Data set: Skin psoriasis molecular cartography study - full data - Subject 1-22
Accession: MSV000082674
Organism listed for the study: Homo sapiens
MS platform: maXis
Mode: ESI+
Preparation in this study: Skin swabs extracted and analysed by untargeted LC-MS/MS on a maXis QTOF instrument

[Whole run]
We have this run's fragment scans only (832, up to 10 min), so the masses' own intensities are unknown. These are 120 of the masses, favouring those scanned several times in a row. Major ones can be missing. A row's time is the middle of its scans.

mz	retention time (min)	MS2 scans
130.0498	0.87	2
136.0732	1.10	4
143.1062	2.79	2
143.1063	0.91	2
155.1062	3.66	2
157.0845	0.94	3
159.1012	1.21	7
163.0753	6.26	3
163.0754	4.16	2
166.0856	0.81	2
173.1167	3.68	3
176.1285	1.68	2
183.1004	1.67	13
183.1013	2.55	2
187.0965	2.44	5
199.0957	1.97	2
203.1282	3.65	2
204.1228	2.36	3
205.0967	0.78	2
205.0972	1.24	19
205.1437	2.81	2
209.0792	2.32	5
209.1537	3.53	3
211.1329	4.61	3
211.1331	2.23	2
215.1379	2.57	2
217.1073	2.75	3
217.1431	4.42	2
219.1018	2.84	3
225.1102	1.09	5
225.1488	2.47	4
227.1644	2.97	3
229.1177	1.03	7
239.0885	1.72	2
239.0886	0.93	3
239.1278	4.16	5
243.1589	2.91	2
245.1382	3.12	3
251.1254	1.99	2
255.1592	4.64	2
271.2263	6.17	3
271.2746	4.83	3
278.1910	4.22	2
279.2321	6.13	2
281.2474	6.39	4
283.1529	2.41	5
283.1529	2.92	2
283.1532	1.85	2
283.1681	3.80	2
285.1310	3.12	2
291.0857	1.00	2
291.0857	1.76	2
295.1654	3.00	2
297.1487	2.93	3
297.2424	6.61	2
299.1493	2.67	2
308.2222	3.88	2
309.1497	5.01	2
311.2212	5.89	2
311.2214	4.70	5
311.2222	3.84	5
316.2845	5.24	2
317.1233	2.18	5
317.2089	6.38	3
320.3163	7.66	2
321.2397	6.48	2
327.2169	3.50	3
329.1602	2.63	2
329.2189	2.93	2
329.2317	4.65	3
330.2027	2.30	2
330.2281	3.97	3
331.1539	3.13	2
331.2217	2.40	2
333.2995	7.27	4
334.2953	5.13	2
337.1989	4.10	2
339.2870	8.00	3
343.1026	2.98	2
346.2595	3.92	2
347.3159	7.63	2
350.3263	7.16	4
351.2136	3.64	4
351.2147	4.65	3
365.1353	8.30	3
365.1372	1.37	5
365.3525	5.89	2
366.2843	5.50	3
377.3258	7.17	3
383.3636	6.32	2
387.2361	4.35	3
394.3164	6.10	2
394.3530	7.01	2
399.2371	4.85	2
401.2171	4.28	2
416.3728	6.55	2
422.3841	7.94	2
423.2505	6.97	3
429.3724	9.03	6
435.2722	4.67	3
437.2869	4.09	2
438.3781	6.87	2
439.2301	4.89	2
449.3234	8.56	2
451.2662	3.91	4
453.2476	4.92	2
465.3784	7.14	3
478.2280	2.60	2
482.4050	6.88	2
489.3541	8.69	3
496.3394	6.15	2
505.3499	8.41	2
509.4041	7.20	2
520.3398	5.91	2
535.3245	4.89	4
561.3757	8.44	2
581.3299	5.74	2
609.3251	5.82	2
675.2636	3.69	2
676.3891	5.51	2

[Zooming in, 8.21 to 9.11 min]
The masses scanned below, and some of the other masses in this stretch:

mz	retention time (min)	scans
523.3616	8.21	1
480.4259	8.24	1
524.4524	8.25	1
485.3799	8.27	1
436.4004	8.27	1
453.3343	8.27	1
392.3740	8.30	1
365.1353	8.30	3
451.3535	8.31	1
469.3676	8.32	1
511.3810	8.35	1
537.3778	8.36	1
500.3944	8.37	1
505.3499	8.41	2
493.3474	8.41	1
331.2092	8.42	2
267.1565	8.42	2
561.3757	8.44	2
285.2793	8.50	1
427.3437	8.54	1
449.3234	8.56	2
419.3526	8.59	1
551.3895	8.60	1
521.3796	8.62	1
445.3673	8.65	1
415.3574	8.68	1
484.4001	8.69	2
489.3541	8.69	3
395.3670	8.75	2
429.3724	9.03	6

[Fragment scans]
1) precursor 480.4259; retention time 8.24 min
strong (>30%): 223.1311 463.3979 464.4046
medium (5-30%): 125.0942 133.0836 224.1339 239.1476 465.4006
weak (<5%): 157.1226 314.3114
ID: Likely formula C26H54O6 ([M+NH4]+, ion C26H58NO6+). Likely class: Organooxygen compounds. This scan alone may not settle the call.
Possible structures for C26H54O6 [M+NH4]+ (probability): 2-[2-[2-[2-(2-hexadecoxyethoxy)ethoxy]ethoxy]ethoxy]ethanol, CCCCCCCCCCCCCCCCOCCOCCOCCOCCOCCO, p=0.42; something else, p=0.58
Assigned peaks: m/z 157.1226 C9H17O2+; m/z 239.1476 C10H23O6+; m/z 463.3979 C26H55O6+ (loss of NH3)

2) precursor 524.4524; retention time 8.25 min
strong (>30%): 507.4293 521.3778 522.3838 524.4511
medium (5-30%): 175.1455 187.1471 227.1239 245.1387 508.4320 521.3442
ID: Ion formula C28H62NO7+; adduct and structure open. This scan alone may not settle the call.

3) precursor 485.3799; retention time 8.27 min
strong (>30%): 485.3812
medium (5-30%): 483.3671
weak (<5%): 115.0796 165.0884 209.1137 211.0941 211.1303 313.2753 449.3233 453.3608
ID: Elutes with scan 1, and together they fit one molecule, C26H54O6, as [M+NH4]+ there and [M+Na]+ here. The ion is then C26H54NaO6+.

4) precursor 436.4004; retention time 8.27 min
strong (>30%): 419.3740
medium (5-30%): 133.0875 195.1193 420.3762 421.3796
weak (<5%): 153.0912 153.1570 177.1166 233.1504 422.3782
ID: Likely formula C24H50O5 ([M+NH4]+, ion C24H54NO5+). This scan alone may not settle the call.
Possible structures for C24H50O5 [M+NH4]+ (probability): 2-[2-[2-(2-hexadecoxyethoxy)ethoxy]ethoxy]ethanol, CCCCCCCCCCCCCCCCOCCOCCOCCOCCO, p=0.45; something else, p=0.55
Assigned peaks: m/z 419.3740 C24H51O5+ (loss of NH3)

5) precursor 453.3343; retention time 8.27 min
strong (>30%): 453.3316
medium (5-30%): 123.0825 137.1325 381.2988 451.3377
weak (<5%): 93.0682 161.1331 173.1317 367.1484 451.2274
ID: Ion formula C30H45O3+; adduct and structure open. This scan alone may not settle the call.

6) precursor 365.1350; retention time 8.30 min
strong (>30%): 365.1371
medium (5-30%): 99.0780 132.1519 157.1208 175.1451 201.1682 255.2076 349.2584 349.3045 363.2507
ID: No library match. No confident formula.

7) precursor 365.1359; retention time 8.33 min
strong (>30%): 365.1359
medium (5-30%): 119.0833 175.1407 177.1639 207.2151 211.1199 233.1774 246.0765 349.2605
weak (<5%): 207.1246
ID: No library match. No confident formula.

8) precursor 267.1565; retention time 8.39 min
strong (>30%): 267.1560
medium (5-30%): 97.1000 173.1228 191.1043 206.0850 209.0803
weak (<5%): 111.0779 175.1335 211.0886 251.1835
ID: Tentative composition C13H24NaO4+.

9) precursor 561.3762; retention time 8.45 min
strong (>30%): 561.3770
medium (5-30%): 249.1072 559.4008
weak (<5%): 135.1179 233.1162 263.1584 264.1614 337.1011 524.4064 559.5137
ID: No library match. No confident formula.

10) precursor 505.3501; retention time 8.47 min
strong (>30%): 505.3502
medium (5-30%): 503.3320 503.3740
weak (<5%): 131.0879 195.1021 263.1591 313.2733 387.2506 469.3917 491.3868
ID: Tentative composition C28H50NaO6+. This ion alone may not settle the call.

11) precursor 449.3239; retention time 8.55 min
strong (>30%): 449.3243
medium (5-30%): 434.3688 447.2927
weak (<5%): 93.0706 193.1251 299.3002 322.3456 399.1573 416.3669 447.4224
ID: Ion formula C25H46NaO5+; adduct and structure open. This ion alone may not settle the call.

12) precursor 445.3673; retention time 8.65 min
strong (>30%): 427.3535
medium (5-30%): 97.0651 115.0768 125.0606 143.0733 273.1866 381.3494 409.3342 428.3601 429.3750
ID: Tentative composition C29H49O3+.
Possible structures for C29H48O3 [M+H]+ (probability): b-hydroxy-4b-methyl-5a-cholest-7-ene-4a-carboxylate, CC(C)CCCC(C)C1CCC2C3=CCC4C(C)(CCC(O)C4(C)C(=O)O)C3CCC21C, p=0.14; something else, p=0.86
Assigned peaks: m/z 97.0651 C6H9O+; m/z 125.0606 C7H9O2+; m/z 381.3494 C28H45+ (loss of CH2O2 + H2O); m/z 427.3535 C29H47O2+ (loss of H2O)

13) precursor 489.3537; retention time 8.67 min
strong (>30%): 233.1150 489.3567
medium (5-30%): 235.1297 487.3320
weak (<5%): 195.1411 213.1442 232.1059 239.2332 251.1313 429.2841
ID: Tentative composition C30H49O5+. This scan alone may not settle the call.
Assigned peaks: m/z 233.1150 C14H17O3+; m/z 489.3567 precursor

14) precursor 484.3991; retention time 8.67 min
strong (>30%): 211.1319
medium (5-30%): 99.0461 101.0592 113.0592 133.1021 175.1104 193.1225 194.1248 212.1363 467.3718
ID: Likely formula C28H50O5 ([M+NH4]+, ion C28H54NO5+).
Assigned peaks: m/z 101.0592 C5H9O2+; m/z 113.0592 C6H9O2+; m/z 133.1021 C10H13+; m/z 175.1104 C12H15O+; m/z 193.1225 C12H17O2+; m/z 211.1319 C12H19O3+; m/z 467.3718 C28H51O5+ (loss of NH3)

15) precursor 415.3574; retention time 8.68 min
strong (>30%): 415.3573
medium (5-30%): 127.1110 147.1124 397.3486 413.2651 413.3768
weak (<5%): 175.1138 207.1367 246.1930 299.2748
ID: Tentative composition C28H47O2+.

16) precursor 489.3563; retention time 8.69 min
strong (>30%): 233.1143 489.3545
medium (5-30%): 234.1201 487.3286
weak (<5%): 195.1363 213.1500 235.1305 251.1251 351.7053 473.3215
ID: Elutes with scan 14, and together they fit one molecule, C28H50O5, as [M+NH4]+ there and [M+Na]+ here. Going by this scan only: Tentative composition C30H49O5+. This scan alone may not settle the call.

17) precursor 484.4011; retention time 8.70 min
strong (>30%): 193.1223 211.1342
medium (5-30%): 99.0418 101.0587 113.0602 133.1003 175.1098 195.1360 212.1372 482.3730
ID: Tentative composition C28H54NO5+.
Assigned peaks: m/z 101.0587 C5H9O2+; m/z 113.0602 C6H9O2+; m/z 133.1003 C10H13+; m/z 193.1223 C12H17O2+; m/z 195.1360 C12H19O2+; m/z 211.1342 C15H17N+•

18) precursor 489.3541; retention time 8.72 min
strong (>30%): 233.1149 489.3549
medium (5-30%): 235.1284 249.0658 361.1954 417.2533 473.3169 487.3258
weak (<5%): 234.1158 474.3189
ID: Elutes with scan 14, and the two masses fit one molecule, C28H50O5, as [M+NH4]+ there and [M+Na]+ here. That would make the ion C28H50NaO5+.

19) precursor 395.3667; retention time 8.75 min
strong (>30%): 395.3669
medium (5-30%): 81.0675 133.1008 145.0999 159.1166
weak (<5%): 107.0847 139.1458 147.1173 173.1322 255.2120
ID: Tentative composition C29H47+. Likely class: Steroids and steroid derivatives.
Possible structures (probability): Ikshusterol, CCC(CCC(C)C1CCC2C3C(O)C=C4CC(O)CCC4(C)C3CCC12C)C(C)C as [M+H-2H2O]+, p=0.19; Stigmast-4-ene-3,6-diol, CCC(CCC(C)C1CCC2C3CC(O)C4=CC(O)CCC4(C)C3CCC12C)C(C)C as [M+H-2H2O]+, p=0.04; CCC(CCC(C)C1CCC2C3C=CC4=CC=CCC4(C)C3CCC12C)C(C)C as [M+H]+, p=0.04; something else, p=0.73
Assigned peaks: m/z 107.0847 C8H11+; m/z 133.1008 C10H13+; m/z 145.0999 C11H13+; m/z 147.1173 C11H15+; m/z 159.1166 C12H15+; m/z 173.1322 C13H17+; m/z 255.2120 C19H27+ (loss of C10H20); m/z 395.3669 precursor

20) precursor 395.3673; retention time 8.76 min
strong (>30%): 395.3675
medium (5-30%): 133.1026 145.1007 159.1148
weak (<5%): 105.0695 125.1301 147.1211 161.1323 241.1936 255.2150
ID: Tentative composition C29H47+.

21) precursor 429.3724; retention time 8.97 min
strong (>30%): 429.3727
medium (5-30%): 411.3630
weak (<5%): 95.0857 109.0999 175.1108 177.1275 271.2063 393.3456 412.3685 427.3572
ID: Likely formula C29H48O2 ([M+H]+, ion C29H49O2+). Likely class: Steroids and steroid derivatives.
Possible structures for C29H48O2 [M+H]+ (probability): CCC(CCC(C)C1CCC2C3C(=O)C=C4CC(O)CCC4(C)C3CCC12C)C(C)C, p=0.16; Stigmastane-3,6-dione, CCC(CCC(C)C1CCC2C3CC(=O)C4CC(=O)CCC4(C)C3CCC12C)C(C)C, p=0.13; 1alpha-Hydroxyvitamin D5, C=C1C(=CC=C2CCCC3(C)C2CCC3C(C)CCC(CC)C(C)C)CC(O)CC1O, p=0.11; C=C(C)C(CC)CCC(C)C1CCC2C3CC=C4CC(O)CC(O)C4(C)C3CCC12C, p=0.05; something else, p=0.55
Assigned peaks: m/z 95.0857 C7H11+; m/z 109.0999 C8H13+; m/z 175.1108 C12H15O+; m/z 177.1275 C12H17O+; m/z 271.2063 C19H27O+ (loss of C10H22O); m/z 411.3630 C29H47O+ (loss of H2O); m/z 429.3727 precursor

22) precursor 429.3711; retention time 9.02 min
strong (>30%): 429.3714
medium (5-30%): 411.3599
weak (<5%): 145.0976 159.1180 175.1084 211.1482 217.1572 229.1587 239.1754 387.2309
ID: Ion formula C29H49O2+; adduct and structure open.

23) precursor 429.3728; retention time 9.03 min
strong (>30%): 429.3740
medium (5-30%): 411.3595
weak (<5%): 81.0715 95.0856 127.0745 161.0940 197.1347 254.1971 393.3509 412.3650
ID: Ion formula C29H49O2+; adduct and structure open.

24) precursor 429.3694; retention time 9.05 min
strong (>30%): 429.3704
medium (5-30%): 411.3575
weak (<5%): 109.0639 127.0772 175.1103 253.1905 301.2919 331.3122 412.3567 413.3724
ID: Ion formula C29H49O2+; adduct and structure open. This scan alone may not settle the call.

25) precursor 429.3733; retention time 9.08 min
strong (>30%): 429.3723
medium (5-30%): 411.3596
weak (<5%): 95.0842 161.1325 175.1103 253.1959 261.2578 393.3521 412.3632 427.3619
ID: Ion formula C29H49O2+; adduct and structure open.

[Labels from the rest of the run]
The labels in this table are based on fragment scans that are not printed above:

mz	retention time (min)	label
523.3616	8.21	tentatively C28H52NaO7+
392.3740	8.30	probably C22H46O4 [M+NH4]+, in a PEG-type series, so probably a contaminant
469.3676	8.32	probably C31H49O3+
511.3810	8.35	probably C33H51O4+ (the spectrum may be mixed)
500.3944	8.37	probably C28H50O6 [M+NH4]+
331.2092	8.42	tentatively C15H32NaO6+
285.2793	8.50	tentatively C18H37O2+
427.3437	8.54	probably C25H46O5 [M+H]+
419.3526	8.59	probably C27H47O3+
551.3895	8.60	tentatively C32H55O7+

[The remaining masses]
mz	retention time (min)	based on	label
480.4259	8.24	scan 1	probably C26H54O6 [M+NH4]+, in a PEG-type series, so probably a contaminant
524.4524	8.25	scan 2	probably C28H62NO7+, in a PEG-type series, so probably a contaminant
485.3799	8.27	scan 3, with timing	probably [M+Na]+ of the molecule that gives 480.4259 (C26H54O6), in a PEG-type series, so probably a contaminant
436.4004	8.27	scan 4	probably C24H50O5 [M+NH4]+, in a PEG-type series, so probably a contaminant
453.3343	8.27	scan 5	probably C30H45O3+
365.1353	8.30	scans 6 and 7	unknown
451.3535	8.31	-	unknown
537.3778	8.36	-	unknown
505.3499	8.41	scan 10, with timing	probably [M+Na]+ of the molecule that gives 500.3944 (C28H50O6)
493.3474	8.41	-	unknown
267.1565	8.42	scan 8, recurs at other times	tentatively C13H24NaO4+ (perhaps background, or a peak's tail)
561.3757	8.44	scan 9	unknown
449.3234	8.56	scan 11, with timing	probably [M+Na]+ of the molecule that gives 427.3437 (C25H46O5)
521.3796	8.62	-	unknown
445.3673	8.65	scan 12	tentatively C29H49O3+
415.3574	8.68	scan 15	tentatively C28H47O2+
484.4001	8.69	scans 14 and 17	probably C28H50O5 [M+NH4]+
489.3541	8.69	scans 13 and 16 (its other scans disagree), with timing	tentatively C30H49O5+, though it may just be [M+Na]+ of the molecule that gives 484.4001 (C28H50O5)
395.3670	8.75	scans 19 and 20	tentatively C29H47+
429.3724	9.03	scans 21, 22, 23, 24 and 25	probably C29H48O2 [M+H]+

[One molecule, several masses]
- At 8.24 min, 2 masses probably come from one molecule, C26H54O6, in a PEG-type series, so probably a contaminant: 480.4259 [M+NH4]+ and 485.3799 [M+Na]+.
- At 8.37 min, 2 masses probably come from one molecule, C28H50O6: 500.3944 [M+NH4]+ and 505.3499 [M+Na]+.
- At 8.54 min, 2 masses probably come from one molecule, C25H46O5: 427.3437 [M+H]+ and 449.3234 [M+Na]+.